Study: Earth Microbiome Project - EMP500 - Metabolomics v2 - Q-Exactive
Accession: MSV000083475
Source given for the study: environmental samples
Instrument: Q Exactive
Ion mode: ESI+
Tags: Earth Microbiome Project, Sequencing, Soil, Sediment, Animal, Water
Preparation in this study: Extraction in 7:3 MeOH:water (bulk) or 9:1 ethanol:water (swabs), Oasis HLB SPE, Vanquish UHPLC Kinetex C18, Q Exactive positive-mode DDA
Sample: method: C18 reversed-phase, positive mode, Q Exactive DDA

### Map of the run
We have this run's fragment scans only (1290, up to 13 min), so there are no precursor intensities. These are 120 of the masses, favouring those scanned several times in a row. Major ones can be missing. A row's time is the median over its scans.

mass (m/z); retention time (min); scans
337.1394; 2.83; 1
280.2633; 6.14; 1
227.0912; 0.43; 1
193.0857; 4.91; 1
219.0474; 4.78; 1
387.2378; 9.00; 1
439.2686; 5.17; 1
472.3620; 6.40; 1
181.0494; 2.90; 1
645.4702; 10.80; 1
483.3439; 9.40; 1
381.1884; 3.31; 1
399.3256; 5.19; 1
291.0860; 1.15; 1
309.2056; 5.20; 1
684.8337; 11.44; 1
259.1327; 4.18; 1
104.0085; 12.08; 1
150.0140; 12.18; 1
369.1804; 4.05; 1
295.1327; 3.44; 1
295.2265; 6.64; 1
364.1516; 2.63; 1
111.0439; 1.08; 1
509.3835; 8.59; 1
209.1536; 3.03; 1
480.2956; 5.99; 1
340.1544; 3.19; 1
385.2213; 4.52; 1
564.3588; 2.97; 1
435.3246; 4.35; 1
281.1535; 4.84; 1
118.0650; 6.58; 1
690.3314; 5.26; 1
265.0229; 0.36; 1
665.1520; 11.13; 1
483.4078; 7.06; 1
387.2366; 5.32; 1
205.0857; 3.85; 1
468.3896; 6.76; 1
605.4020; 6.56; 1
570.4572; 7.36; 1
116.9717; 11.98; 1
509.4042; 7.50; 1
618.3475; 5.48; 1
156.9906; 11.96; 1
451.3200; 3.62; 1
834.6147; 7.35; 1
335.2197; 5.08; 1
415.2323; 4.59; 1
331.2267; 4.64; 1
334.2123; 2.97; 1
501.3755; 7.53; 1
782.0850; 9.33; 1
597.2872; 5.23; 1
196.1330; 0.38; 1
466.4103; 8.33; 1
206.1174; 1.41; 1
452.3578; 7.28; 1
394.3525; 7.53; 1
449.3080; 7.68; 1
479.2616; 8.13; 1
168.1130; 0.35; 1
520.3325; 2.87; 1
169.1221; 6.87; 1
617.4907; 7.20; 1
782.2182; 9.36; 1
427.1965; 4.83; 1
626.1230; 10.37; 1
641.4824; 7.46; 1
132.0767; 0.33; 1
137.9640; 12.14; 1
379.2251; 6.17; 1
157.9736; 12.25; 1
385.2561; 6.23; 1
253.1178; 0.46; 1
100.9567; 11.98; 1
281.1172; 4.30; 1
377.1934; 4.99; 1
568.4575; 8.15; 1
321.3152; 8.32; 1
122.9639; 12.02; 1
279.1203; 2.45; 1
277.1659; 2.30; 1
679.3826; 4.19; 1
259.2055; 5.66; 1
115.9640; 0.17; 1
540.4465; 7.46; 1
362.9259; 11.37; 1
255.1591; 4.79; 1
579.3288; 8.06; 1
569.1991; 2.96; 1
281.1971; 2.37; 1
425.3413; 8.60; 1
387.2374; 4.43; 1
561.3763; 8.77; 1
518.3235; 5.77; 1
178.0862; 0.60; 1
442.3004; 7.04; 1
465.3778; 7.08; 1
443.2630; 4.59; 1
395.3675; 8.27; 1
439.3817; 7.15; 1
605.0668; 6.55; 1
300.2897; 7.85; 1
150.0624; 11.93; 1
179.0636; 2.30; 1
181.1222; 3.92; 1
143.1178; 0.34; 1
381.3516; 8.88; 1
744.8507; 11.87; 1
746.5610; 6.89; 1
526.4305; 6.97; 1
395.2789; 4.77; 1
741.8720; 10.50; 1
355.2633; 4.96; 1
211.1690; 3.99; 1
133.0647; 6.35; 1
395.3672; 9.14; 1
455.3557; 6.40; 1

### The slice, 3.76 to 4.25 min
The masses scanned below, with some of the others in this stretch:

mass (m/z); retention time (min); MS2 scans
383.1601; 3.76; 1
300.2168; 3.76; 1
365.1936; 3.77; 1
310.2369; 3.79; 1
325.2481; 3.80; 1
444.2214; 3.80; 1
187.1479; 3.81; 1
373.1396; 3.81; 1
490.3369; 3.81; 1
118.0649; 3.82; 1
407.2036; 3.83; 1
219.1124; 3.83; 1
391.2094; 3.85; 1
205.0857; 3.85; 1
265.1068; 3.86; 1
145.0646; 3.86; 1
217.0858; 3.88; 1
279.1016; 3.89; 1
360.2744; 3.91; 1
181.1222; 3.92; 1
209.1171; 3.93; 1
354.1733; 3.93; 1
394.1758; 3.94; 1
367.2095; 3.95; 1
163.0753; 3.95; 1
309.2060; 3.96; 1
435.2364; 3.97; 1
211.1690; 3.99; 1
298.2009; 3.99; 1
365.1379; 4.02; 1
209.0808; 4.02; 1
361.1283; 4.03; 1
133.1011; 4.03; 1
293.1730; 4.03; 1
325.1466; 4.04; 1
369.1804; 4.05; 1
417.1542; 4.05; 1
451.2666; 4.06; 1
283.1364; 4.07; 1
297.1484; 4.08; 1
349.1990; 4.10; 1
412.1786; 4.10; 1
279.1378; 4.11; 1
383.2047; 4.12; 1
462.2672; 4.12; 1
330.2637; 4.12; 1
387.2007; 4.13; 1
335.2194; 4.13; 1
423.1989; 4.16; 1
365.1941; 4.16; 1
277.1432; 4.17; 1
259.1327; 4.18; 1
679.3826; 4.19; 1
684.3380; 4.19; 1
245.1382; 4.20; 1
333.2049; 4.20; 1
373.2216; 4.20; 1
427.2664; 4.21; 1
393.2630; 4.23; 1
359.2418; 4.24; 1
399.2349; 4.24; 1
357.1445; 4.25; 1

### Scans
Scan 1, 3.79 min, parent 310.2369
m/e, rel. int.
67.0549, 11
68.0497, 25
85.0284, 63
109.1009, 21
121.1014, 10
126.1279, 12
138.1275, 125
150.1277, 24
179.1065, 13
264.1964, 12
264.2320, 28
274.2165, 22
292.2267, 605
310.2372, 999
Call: Composition C18H32NO3+; not identified further.
Assigned peaks:
  m/z 310.2372 C18H32NO3+ (precursor)
  m/z 292.2267 C18H30NO2+ (loss of H2O)
  m/z 264.2320 C17H30NO+ (loss of CH2O2)
  m/z 138.1275 C9H16N+
  m/z 85.0284 C4H5O2+
  m/z 68.0497 C4H6N+

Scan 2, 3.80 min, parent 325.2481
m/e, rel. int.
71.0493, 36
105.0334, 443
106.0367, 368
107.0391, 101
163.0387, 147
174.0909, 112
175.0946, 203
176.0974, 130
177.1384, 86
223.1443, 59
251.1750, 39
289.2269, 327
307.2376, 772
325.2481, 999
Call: Ion formula probably C18H33N2O3+.
Assigned peaks:
  m/z 325.2481 C18H33N2O3+ (precursor)
  m/z 307.2376 C18H31N2O2+ (loss of H2O)
  m/z 289.2269 C18H29N2O+ (loss of 2 H2O)
  m/z 251.1750 C14H23N2O2+ (loss of C4H10O)
  m/z 223.1443 C12H19N2O2+
  m/z 177.1384 C11H17N2+
  m/z 174.0909 C11H12NO+
  m/z 163.0387 C9H7O3+
  m/z 105.0334 C7H5O+
  m/z 71.0493 C4H7O+

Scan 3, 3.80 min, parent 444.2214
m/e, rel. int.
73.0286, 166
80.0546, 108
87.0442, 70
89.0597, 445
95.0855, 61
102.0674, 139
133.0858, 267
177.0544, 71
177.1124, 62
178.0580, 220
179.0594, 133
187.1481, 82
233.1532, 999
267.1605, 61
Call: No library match. Formula: undetermined. Low-mass fragments fit 133.0858 C6H13O3+, 95.0855 C7H11+, 89.0597 C4H9O2+, 87.0442 C4H7O2+, 73.0286 C3H5O2+.

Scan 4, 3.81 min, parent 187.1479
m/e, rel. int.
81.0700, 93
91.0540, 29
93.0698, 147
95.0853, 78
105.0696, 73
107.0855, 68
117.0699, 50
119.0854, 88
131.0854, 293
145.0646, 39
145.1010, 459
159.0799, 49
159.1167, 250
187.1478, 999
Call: Composition C14H19+; not identified further.
Assigned peaks:
  m/z 187.1478 C14H19+ (precursor)
  m/z 159.1167 C12H15+ (loss of C2H4)
  m/z 145.1010 C11H13+ (loss of C3H6)
  m/z 131.0854 C10H11+ (loss of C4H8)
  m/z 119.0854 C9H11+ (loss of C5H8)
  m/z 117.0699 C9H9+ (loss of C5H10)
  m/z 107.0855 C8H11+ (loss of C6H8)
  m/z 105.0696 C8H9+ (loss of C6H10)
  m/z 95.0853 C7H11+ (loss of C7H8)
  m/z 93.0698 C7H9+ (loss of C7H10)
  m/z 91.0540 C7H7+ (loss of C7H12)
  m/z 81.0700 C6H9+

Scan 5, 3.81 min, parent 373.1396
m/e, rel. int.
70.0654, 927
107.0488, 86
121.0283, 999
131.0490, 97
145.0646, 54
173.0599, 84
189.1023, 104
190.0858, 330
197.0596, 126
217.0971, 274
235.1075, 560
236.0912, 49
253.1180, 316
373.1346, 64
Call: Ion C19H21N2O6+, likely [M+H]+ of C19H20N2O6; structure open.
Possible structures for C19H20N2O6 [M+H]+ (probability):
  2,5-bis[(2-hydroxybenzoyl)amino]pentanoic acid, O=C(NCCCC(NC(=O)c1ccccc1O)C(=O)O)c1ccccc1O: 14%
  2,5-bis[(4-hydroxybenzoyl)amino]pentanoic acid, O=C(NCCCC(NC(=O)c1ccc(O)cc1)C(=O)O)c1ccc(O)cc1: 4%
  none of these: 82%
Assigned peaks:
  m/z 253.1180 C12H17N2O4+
  m/z 236.0912 C12H14NO4+
  m/z 235.1075 C12H15N2O3+
  m/z 217.0971 C12H13N2O2+
  m/z 197.0596 C13H9O2+
  m/z 190.0858 C11H12NO2+
  m/z 189.1023 C11H13N2O+
  m/z 173.0599 C11H9O2+
  m/z 145.0646 C10H9O+
  m/z 131.0490 C9H7O+
  m/z 121.0283 C7H5O2+
  m/z 107.0488 C7H7O+
  m/z 70.0654 C4H8N+

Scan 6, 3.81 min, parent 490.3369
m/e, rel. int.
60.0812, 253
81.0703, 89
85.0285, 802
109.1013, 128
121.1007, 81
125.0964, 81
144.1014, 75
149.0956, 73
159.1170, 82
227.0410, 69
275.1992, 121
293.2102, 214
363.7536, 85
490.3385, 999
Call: Tentatively the lipid CAR 18:1;O4 (C25H47NO8, [M+H]+).
Assigned peaks:
  m/z 490.3385 C25H48NO8+ (precursor)
  m/z 159.1170 C12H15+
  m/z 149.0956 C10H13O+
  m/z 144.1014 C7H14NO2+
  m/z 125.0964 C8H13O+
  m/z 121.1007 C9H13+
  m/z 109.1013 C8H13+
  m/z 85.0285 C4H5O2+
  m/z 81.0703 C6H9+
  m/z 60.0812 C3H10N+

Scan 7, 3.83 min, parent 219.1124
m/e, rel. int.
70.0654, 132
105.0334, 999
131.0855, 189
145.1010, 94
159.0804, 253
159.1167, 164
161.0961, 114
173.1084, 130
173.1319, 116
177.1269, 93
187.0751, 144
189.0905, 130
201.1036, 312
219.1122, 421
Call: Tentatively N-(2-oxopiperidin-3-yl)benzamide, O=C(NC1CCCNC1=O)c1ccccc1 (C12H14N2O2, [M+H]+).
Possible structures for C12H14N2O2 [M+H]+ (probability):
  N-(2-oxopiperidin-3-yl)benzamide, O=C(NC1CCCNC1=O)c1ccccc1: 67%
  none of these: 33%
Assigned peaks:
  m/z 219.1122 C12H15N2O2+ (precursor)
  m/z 161.0961 C11H13O+ (loss of CH2N2O)
  m/z 159.0804 C11H11O+ (loss of CH4N2O)
  m/z 145.1010 C11H13+ (loss of CH2N2O2)
  m/z 131.0855 C10H11+ (loss of C2H4N2O2)
  m/z 105.0334 C7H5O+
  m/z 70.0654 C4H8N+

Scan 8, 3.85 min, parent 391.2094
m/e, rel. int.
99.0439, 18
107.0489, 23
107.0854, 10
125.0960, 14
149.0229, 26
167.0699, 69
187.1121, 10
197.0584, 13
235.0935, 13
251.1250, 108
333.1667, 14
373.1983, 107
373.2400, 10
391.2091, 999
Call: Ion formula probably C20H32NaO6+.
Assigned peaks:
  m/z 391.2091 C20H32NaO6+ (precursor)
  m/z 373.1983 C20H30NaO5+ (loss of H2O)
  m/z 333.1667 C17H26NaO5+ (loss of C3H6O)
  m/z 251.1250 C12H20NaO4+
  m/z 235.0935 C11H16NaO4+
  m/z 187.1121 C13H15O+
  m/z 167.0699 C9H11O3+
  m/z 149.0229 C8H5O3+
  m/z 125.0960 C8H13O+
  m/z 107.0854 C8H11+
  m/z 107.0489 C7H7O+
  m/z 99.0439 C5H7O2+

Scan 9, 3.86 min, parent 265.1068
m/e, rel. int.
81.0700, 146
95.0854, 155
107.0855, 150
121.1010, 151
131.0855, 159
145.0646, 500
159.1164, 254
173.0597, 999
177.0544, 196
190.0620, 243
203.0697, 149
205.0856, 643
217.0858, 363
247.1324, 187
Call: Composition C14H17O5+; not identified further. A better scan would help confirm this.
Assigned peaks:
  m/z 217.0858 C13H13O3+ (loss of CH4O2)
  m/z 205.0856 C12H13O3+ (loss of C2H4O2)
  m/z 203.0697 C12H11O3+ (loss of C2H6O2)
  m/z 190.0620 C11H10O3+•
  m/z 177.0544 C10H9O3+ (loss of C4H8O2)
  m/z 173.0597 C11H9O2+ (loss of C3H8O3)
  m/z 159.1164 C12H15+
  m/z 145.0646 C10H9O+
  m/z 131.0855 C10H11+
  m/z 121.1010 C9H13+
  m/z 107.0855 C8H11+
  m/z 95.0854 C7H11+
  m/z 81.0700 C6H9+

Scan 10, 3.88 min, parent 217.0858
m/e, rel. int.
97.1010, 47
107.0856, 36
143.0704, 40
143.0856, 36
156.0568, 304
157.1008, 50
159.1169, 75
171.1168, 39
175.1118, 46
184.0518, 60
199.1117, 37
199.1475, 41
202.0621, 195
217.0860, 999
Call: Composition C13H13O3+; not identified further. A better scan would help confirm this.
Assigned peaks:
  m/z 217.0860 C13H13O3+ (precursor)
  m/z 202.0621 C12H10O3+•
  m/z 184.0518 C12H8O2+•
  m/z 156.0568 C11H8O+•
  m/z 143.0856 C11H11+ (loss of C2H2O3)

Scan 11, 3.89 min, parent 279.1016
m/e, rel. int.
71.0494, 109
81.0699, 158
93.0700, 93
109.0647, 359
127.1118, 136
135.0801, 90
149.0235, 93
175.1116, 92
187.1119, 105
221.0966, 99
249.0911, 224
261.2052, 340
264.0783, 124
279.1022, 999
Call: Composition C18H15O3+; not identified further. A better scan would help confirm this.

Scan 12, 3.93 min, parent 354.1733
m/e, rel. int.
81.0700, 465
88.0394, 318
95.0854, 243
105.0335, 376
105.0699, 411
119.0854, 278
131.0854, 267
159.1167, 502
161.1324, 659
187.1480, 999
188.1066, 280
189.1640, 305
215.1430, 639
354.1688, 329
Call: Ion C18H28NO4S+, likely [M+H]+ of C18H27NO4S; structure open. Class: Prenol lipids.
Assigned peaks:
  m/z 215.1430 C15H19O+
  m/z 189.1640 C14H21+
  m/z 188.1066 C12H14NO+
  m/z 187.1480 C14H19+
  m/z 161.1324 C12H17+
  m/z 159.1167 C12H15+
  m/z 131.0854 C10H11+
  m/z 119.0854 C9H11+
  m/z 105.0699 C8H9+
  m/z 105.0335 C7H5O+
  m/z 95.0854 C7H11+
  m/z 88.0394 C3H6NO2+
  m/z 81.0700 C6H9+

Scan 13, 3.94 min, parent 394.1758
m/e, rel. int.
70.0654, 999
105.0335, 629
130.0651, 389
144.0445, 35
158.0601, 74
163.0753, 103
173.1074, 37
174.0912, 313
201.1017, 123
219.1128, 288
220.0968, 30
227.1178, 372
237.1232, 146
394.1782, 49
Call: Ion C22H24N3O4+, likely [M+H]+ of C22H23N3O4; structure open.
Possible structures for C22H23N3O4 [M+H]+ (probability):
  O=C(Cc1c[nH]c2ccccc12)NC(CCCNC(=O)c1ccccc1)C(=O)O (in silico): 12%
  O=C(Cc1c[nH]c2ccccc12)NCCCC(NC(=O)c1ccccc1)C(=O)O (in silico): 7%
  none of these: 81%
Assigned peaks:
  m/z 394.1782 C22H24N3O4+ (precursor)
  m/z 237.1232 C12H17N2O3+
  m/z 227.1178 C14H15N2O+
  m/z 219.1128 C12H15N2O2+
  m/z 201.1017 C12H13N2O+
  m/z 174.0912 C11H12NO+
  m/z 163.0753 C10H11O2+
  m/z 158.0601 C10H8NO+
  m/z 130.0651 C9H8N+
  m/z 105.0335 C7H5O+
  m/z 70.0654 C4H8N+

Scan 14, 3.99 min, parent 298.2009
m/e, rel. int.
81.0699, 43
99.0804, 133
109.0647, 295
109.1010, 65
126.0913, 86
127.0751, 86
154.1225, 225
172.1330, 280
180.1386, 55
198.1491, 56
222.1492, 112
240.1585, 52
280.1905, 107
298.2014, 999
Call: Composition C16H28NO4+; not identified further.
Assigned peaks:
  m/z 298.2014 C16H28NO4+ (precursor)
  m/z 280.1905 C16H26NO3+ (loss of H2O)
  m/z 240.1585 C13H22NO3+ (loss of C3H6O)
  m/z 222.1492 C13H20NO2+ (loss of C3H8O2)
  m/z 198.1491 C11H20NO2+
  m/z 180.1386 C11H18NO+
  m/z 172.1330 C9H18NO2+
  m/z 154.1225 C9H16NO+
  m/z 127.0751 C7H11O2+
  m/z 126.0913 C7H12NO+
  m/z 109.1010 C8H13+
  m/z 109.0647 C7H9O+
  m/z 99.0804 C6H11O+
  m/z 81.0699 C6H9+

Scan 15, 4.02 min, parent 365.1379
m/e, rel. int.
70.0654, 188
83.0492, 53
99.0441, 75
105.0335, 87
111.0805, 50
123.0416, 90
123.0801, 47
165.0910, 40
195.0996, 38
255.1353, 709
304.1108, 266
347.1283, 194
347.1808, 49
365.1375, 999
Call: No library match. Formula: undetermined. Neutral losses: H2O to 347.1283. Low-mass fragments fit 165.0910 C10H13O2+, 123.0801 C8H11O+, 111.0805 C7H11O+, 99.0441 C5H7O2+, 83.0492 C5H7O+, 70.0654 C4H8N+.

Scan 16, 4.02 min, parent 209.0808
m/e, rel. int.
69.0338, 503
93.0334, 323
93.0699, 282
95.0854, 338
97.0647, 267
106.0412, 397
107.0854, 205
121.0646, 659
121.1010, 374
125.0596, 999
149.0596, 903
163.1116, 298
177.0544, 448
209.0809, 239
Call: Composition C11H13O4+; not identified further.
Assigned peaks:
  m/z 209.0809 C11H13O4+ (precursor)
  m/z 177.0544 C10H9O3+ (loss of CH4O)
  m/z 149.0596 C9H9O2+ (loss of C2H4O2)
  m/z 125.0596 C7H9O2+ (loss of C4H4O2)
  m/z 121.1010 C9H13+ (loss of C2O4)
  m/z 121.0646 C8H9O+ (loss of C3H4O3)
  m/z 107.0854 C8H11+
  m/z 106.0412 C7H6O+•
  m/z 97.0647 C6H9O+
  m/z 95.0854 C7H11+
  m/z 93.0699 C7H9+
  m/z 93.0334 C6H5O+
  m/z 69.0338 C4H5O+

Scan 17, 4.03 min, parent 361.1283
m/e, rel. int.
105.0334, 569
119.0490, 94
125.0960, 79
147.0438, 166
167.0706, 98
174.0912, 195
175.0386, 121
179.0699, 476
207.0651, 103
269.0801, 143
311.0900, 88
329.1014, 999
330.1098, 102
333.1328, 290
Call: Ion C19H21O7+, likely [M+H]+ of C19H20O7; structure open.
Assigned peaks:
  m/z 333.1328 C18H21O6+ (loss of CO)
  m/z 330.1098 C18H18O6+•
  m/z 329.1014 C18H17O6+ (loss of CH4O)
  m/z 269.0801 C16H13O4+ (loss of C3H8O3)
  m/z 207.0651 C11H11O4+
  m/z 179.0699 C10H11O3+
  m/z 175.0386 C10H7O3+
  m/z 167.0706 C9H11O3+
  m/z 147.0438 C9H7O2+
  m/z 125.0960 C8H13O+
  m/z 119.0490 C8H7O+
  m/z 105.0334 C7H5O+

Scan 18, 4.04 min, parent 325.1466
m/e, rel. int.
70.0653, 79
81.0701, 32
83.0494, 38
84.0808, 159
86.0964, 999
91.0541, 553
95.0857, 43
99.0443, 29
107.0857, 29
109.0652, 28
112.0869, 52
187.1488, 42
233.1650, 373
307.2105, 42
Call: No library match. Formula: undetermined. Low-mass fragments fit 112.0869 C5H10N3+, 91.0541 C7H7+, 86.0964 C5H12N+, 84.0808 C5H10N+, 70.0653 C4H8N+.

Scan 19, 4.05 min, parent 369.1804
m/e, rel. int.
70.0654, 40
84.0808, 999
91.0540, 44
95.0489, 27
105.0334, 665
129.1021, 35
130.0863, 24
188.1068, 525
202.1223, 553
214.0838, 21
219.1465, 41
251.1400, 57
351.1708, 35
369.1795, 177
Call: Ion C21H25N2O4+, likely [M+H]+ of C21H24N2O4; structure open.
Possible structures for C21H24N2O4 [M+H]+ (probability):
  O=C(Cc1ccccc1)NCCCCC(NC(=O)c1ccccc1)C(=O)O (in silico): 13%
  phenacyl 2-amino-6-benzamidohexanoate, NC(CCCCNC(=O)c1ccccc1)C(=O)OCC(=O)c1ccccc1: 6%
  none of these: 81%
Assigned peaks:
  m/z 369.1795 C21H25N2O4+ (precursor)
  m/z 202.1223 C13H16NO+
  m/z 188.1068 C12H14NO+
  m/z 105.0334 C7H5O+
  m/z 91.0540 C7H7+
  m/z 84.0808 C5H10N+

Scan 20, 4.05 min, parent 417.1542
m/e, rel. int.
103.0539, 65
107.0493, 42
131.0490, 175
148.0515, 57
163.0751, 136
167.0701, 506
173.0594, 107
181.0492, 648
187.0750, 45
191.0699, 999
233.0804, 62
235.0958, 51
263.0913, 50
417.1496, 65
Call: Composition C22H25O8+; not identified further. Class: Furanoid lignans.
Assigned peaks:
  m/z 417.1496 C22H25O8+ (precursor)
  m/z 263.0913 C14H15O5+
  m/z 235.0958 C13H15O4+
  m/z 233.0804 C13H13O4+
  m/z 191.0699 C11H11O3+
  m/z 187.0750 C12H11O2+
  m/z 181.0492 C9H9O4+
  m/z 173.0594 C11H9O2+
  m/z 167.0701 C9H11O3+
  m/z 163.0751 C10H11O2+
  m/z 131.0490 C9H7O+
  m/z 107.0493 C7H7O+
  m/z 103.0539 C8H7+

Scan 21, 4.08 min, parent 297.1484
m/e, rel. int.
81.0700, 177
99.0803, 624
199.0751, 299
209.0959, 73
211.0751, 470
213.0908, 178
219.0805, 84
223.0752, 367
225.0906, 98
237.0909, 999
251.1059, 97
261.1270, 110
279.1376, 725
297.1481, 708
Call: Composition C19H21O3+; not identified further.
Assigned peaks:
  m/z 297.1481 C19H21O3+ (precursor)
  m/z 279.1376 C19H19O2+ (loss of H2O)
  m/z 261.1270 C19H17O+ (loss of 2 H2O)
  m/z 251.1059 C17H15O2+ (loss of C2H6O)
  m/z 237.0909 C16H13O2+ (loss of C3H8O)
  m/z 225.0906 C15H13O2+ (loss of C4H8O)
  m/z 223.0752 C15H11O2+ (loss of C4H10O)
  m/z 219.0805 C16H11O+
  m/z 213.0908 C14H13O2+ (loss of C5H8O)
  m/z 211.0751 C14H11O2+ (loss of C5H10O)
  m/z 209.0959 C15H13O+ (loss of C4H8O2)
  m/z 199.0751 C13H11O2+ (loss of C6H10O)
  m/z 99.0803 C6H11O+
  m/z 81.0700 C6H9+

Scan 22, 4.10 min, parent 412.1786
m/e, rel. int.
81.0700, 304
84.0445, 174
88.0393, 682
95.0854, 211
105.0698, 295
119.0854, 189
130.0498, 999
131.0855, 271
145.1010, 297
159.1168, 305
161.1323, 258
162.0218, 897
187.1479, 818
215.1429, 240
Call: Composition C20H30NO6S+; not identified further.
Assigned peaks:
  m/z 215.1429 C15H19O+
  m/z 187.1479 C14H19+
  m/z 162.0218 C5H8NO3S+
  m/z 161.1323 C12H17+
  m/z 159.1168 C12H15+
  m/z 145.1010 C11H13+
  m/z 131.0855 C10H11+
  m/z 130.0498 C5H8NO3+
  m/z 119.0854 C9H11+
  m/z 105.0698 C8H9+
  m/z 95.0854 C7H11+
  m/z 88.0393 C3H6NO2+
  m/z 84.0445 C4H6NO+
  m/z 81.0700 C6H9+

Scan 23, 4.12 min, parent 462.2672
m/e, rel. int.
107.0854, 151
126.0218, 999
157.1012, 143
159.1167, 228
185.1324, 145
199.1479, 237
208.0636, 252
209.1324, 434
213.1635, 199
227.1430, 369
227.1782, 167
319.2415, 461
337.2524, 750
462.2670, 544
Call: Ion formula probably C26H40NO4S+.
Assigned peaks:
  m/z 462.2670 C26H40NO4S+ (precursor)
  m/z 337.2524 C24H33O+
  m/z 319.2415 C24H31+
  m/z 227.1430 C16H19O+
  m/z 213.1635 C16H21+
  m/z 209.1324 C16H17+
  m/z 208.0636 C7H14NO4S+
  m/z 199.1479 C15H19+
  m/z 185.1324 C14H17+
  m/z 159.1167 C12H15+
  m/z 157.1012 C12H13+
  m/z 126.0218 C2H8NO3S+
  m/z 107.0854 C8H11+

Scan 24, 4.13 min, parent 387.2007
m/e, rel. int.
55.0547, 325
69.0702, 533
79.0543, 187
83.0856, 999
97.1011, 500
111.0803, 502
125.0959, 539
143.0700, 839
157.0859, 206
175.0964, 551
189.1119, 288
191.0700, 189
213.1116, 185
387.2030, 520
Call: Composition C19H31O8+; not identified further.
Assigned peaks:
  m/z 387.2030 C19H31O8+ (precursor)
  m/z 213.1116 C11H17O4+
  m/z 191.0700 C11H11O3+
  m/z 189.1119 C9H17O4+
  m/z 175.0964 C8H15O4+
  m/z 157.0859 C8H13O3+
  m/z 143.0700 C7H11O3+
  m/z 125.0959 C8H13O+
  m/z 111.0803 C7H11O+
  m/z 97.1011 C7H13+
  m/z 83.0856 C6H11+
  m/z 79.0543 C6H7+
  m/z 69.0702 C5H9+
  m/z 55.0547 C4H7+

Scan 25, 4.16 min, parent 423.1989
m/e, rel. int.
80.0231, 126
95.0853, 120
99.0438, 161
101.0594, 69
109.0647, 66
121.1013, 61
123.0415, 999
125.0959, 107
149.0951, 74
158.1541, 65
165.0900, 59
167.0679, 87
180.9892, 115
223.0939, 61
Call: Ion formula probably C20H32NaO8+. This ion alone may not settle the call.
Assigned peaks:
  m/z 223.0939 C10H16NaO4+
  m/z 167.0679 C7H12NaO3+
  m/z 165.0900 C10H13O2+
  m/z 149.0951 C10H13O+
  m/z 125.0959 C8H13O+
  m/z 123.0415 C5H8NaO2+
  m/z 121.1013 C9H13+
  m/z 109.0647 C7H9O+
  m/z 101.0594 C5H9O2+
  m/z 99.0438 C5H7O2+
  m/z 95.0853 C7H11+

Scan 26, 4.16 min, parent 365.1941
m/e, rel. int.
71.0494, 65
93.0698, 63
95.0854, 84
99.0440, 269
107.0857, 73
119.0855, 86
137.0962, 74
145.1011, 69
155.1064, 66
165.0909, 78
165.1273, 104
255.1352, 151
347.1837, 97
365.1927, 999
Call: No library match. Formula: undetermined. Neutral losses: H2O to 347.1837. Low-mass fragments fit 165.1273 C11H17O+, 165.0909 C10H13O2+, 155.1064 C9H15O2+, 145.1011 C11H13+, 137.0962 C9H13O+, 119.0855 C9H11+, 107.0857 C8H11+, 99.0440 C5H7O2+, 95.0854 C7H11+, 93.0698 C7H9+, 71.0494 C4H7O+.

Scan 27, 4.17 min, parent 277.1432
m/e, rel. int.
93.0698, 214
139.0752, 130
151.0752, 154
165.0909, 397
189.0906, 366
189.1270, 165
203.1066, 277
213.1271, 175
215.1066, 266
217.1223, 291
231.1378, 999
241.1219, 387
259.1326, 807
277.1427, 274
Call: Composition C16H21O4+; not identified further.
Assigned peaks:
  m/z 277.1427 C16H21O4+ (precursor)
  m/z 259.1326 C16H19O3+ (loss of H2O)
  m/z 241.1219 C16H17O2+ (loss of 2 H2O)
  m/z 231.1378 C15H19O2+ (loss of CH2O2)
  m/z 217.1223 C14H17O2+ (loss of C2H4O2)
  m/z 215.1066 C14H15O2+ (loss of C2H6O2)
  m/z 213.1271 C15H17O+ (loss of CH2O2 + H2O)
  m/z 203.1066 C13H15O2+ (loss of C3H6O2)
  m/z 189.1270 C13H17O+ (loss of C3H4O3)
  m/z 189.0906 C12H13O2+ (loss of C4H8O2)
  m/z 165.0909 C10H13O2+
  m/z 151.0752 C9H11O2+
  m/z 139.0752 C8H11O2+
  m/z 93.0698 C7H9+

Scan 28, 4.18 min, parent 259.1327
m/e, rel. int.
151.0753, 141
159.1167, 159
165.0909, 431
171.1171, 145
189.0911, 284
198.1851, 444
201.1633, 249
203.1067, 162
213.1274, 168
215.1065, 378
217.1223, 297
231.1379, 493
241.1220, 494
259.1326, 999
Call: Composition C16H19O3+; not identified further.
Possible structures for C16H20O4 [M+H-H2O]+ (probability):
  CC(=CCC1=C(C)C(=O)C(C)=C(C)C1=O)CCC(=O)O: 11%
  Cc1c(C)c(O)c(C=CC2(C)CCC(=O)O2)c(C)c1O: 11%
  none of these: 78%
Assigned peaks:
  m/z 259.1326 C16H19O3+ (precursor)
  m/z 241.1220 C16H17O2+ (loss of H2O)
  m/z 231.1379 C15H19O2+ (loss of CO)
  m/z 217.1223 C14H17O2+ (loss of C2H2O)
  m/z 215.1065 C14H15O2+ (loss of C2H4O)
  m/z 213.1274 C15H17O+ (loss of CH2O2)
  m/z 203.1067 C13H15O2+ (loss of C3H4O)
  m/z 189.0911 C12H13O2+ (loss of C4H6O)
  m/z 171.1171 C13H15+ (loss of C3H4O3)
  m/z 165.0909 C10H13O2+ (loss of C6H6O)
  m/z 159.1167 C12H15+
  m/z 151.0753 C9H11O2+

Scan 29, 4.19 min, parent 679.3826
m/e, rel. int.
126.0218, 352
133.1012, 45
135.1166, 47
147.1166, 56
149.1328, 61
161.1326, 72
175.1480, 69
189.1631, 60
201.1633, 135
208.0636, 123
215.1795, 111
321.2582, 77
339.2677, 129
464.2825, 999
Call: Ion C32H59N2O11S+, likely [M+NH4]+ of C32H55NO11S; structure open.

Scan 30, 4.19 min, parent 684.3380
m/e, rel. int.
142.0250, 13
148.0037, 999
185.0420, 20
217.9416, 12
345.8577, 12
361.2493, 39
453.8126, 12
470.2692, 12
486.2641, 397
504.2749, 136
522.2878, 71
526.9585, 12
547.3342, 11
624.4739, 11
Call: Appears at about the same time as scan 29, and the two masses fit one molecule, C32H55NO11S, as [M+NH4]+ there and [M+Na]+ here. That would make the ion C32H55NNaO11S+.
Possible structures for C32H55NO11S [M+Na]+ (probability):
  CC(CCC(=O)NCCS(=O)(=O)O)C1CCC2C3CCC4CC(OC5OC(CO)C(O)C(O)C5O)CCC4(C)C3CC(O)C12C (in silico): 13%
  CC(CCC(=O)NCCS(=O)(=O)O)C1CCC2C3C(O)CC4CC(OC5OC(CO)C(O)C(O)C5O)CCC4(C)C3CCC12C (in silico): 4%
  none of these: 83%
Assigned peaks:
  m/z 504.2749 C26H43NNaO5S+
  m/z 486.2641 C26H41NNaO4S+

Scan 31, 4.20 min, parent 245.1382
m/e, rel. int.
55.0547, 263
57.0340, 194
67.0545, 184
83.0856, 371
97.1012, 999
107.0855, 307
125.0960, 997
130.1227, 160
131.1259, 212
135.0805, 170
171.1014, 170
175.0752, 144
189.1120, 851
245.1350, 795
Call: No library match. Formula: undetermined. Neutral losses: C6H10O5 to 83.0856. Low-mass fragments fit 171.1014 C9H15O3+, 125.0960 C8H13O+, 107.0855 C8H11+, 97.1012 C7H13+, 83.0856 C6H11+, 67.0545 C5H7+, 57.0340 C3H5O+, 55.0547 C4H7+.

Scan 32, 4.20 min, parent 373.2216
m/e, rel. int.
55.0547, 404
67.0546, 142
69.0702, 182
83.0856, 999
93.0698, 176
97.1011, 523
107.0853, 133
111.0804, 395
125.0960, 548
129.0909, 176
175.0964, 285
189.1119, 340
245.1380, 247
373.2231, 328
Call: Ion formula probably C19H33O7+.
Assigned peaks:
  m/z 373.2231 C19H33O7+ (precursor)
  m/z 245.1380 C12H21O5+
  m/z 189.1119 C9H17O4+
  m/z 175.0964 C8H15O4+
  m/z 129.0909 C7H13O2+
  m/z 125.0960 C8H13O+
  m/z 111.0804 C7H11O+
  m/z 107.0853 C8H11+
  m/z 97.1011 C7H13+
  m/z 93.0698 C7H9+
  m/z 83.0856 C6H11+
  m/z 69.0702 C5H9+
  m/z 67.0546 C5H7+
  m/z 55.0547 C4H7+

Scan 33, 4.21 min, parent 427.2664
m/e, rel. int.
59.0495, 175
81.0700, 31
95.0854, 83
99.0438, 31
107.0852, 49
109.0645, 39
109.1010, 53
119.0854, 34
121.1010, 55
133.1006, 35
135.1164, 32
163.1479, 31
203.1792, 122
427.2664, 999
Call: Ion formula probably C21H40NaO7+. This ion alone may not settle the call.
Assigned peaks:
  m/z 427.2664 C21H40NaO7+ (precursor)
  m/z 203.1792 C15H23+
  m/z 163.1479 C12H19+
  m/z 135.1164 C10H15+
  m/z 133.1006 C10H13+
  m/z 121.1010 C9H13+
  m/z 119.0854 C9H11+
  m/z 109.1010 C8H13+
  m/z 109.0645 C7H9O+
  m/z 107.0852 C8H11+
  m/z 99.0438 C5H7O2+
  m/z 95.0854 C7H11+
  m/z 81.0700 C6H9+
  m/z 59.0495 C3H7O+

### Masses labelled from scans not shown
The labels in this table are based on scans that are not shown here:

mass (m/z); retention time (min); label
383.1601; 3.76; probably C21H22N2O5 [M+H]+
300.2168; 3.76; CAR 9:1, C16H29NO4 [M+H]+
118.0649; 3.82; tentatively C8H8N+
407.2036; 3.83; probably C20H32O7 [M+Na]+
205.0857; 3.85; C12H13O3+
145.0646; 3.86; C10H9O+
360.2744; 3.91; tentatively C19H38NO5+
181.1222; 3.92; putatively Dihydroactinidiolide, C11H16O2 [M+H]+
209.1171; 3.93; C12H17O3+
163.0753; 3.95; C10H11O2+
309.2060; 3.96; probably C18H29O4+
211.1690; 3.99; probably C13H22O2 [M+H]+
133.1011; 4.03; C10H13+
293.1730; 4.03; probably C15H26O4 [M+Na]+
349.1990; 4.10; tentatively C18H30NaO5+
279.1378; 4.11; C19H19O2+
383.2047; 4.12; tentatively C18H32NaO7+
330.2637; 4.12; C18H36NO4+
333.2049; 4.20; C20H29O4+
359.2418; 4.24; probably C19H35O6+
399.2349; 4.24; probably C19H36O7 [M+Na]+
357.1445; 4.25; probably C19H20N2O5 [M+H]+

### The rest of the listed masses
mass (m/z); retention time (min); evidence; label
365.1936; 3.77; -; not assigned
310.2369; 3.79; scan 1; C18H32NO3+
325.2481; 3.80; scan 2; tentatively C18H33N2O3+
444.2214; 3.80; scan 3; not assigned
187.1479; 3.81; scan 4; C14H19+
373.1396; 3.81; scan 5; probably C19H20N2O6 [M+H]+
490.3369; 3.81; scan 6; tentatively CAR 18:1;O4, C25H47NO8 [M+H]+
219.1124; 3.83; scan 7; tentatively N-(2-oxopiperidin-3-yl)benzamide, C12H14N2O2 [M+H]+
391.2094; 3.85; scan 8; tentatively C20H32NaO6+
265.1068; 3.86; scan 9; probably C14H17O5+
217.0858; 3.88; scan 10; probably C13H13O3+
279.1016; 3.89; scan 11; probably C18H15O3+
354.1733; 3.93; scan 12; probably C18H27NO4S [M+H]+
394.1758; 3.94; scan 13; probably C22H23N3O4 [M+H]+
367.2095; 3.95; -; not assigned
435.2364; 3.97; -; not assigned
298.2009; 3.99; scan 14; C16H28NO4+
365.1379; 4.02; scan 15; not assigned
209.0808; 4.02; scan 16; C11H13O4+
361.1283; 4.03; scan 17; probably C19H20O7 [M+H]+
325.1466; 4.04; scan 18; not assigned
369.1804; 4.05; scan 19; probably C21H24N2O4 [M+H]+
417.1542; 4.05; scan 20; C22H25O8+
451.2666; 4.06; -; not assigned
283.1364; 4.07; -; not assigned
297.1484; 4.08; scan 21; C19H21O3+
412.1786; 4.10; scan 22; C20H30NO6S+
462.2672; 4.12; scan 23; tentatively C26H40NO4S+
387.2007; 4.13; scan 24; C19H31O8+
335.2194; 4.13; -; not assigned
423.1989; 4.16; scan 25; tentatively C20H32NaO8+
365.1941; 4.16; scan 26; not assigned
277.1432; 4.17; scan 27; C16H21O4+
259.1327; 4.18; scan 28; C16H19O3+
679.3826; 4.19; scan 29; probably C32H55NO11S [M+NH4]+
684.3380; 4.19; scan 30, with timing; probably [M+Na]+ of the molecule that gives 679.3826 (C32H55NO11S)
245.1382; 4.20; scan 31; not assigned
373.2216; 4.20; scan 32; tentatively C19H33O7+
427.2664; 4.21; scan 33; tentatively C21H40NaO7+
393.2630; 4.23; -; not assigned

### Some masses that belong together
- At 4.19 min, 2 masses probably come from one molecule, C32H55NO11S: 679.3826 [M+NH4]+ and 684.3380 [M+Na]+.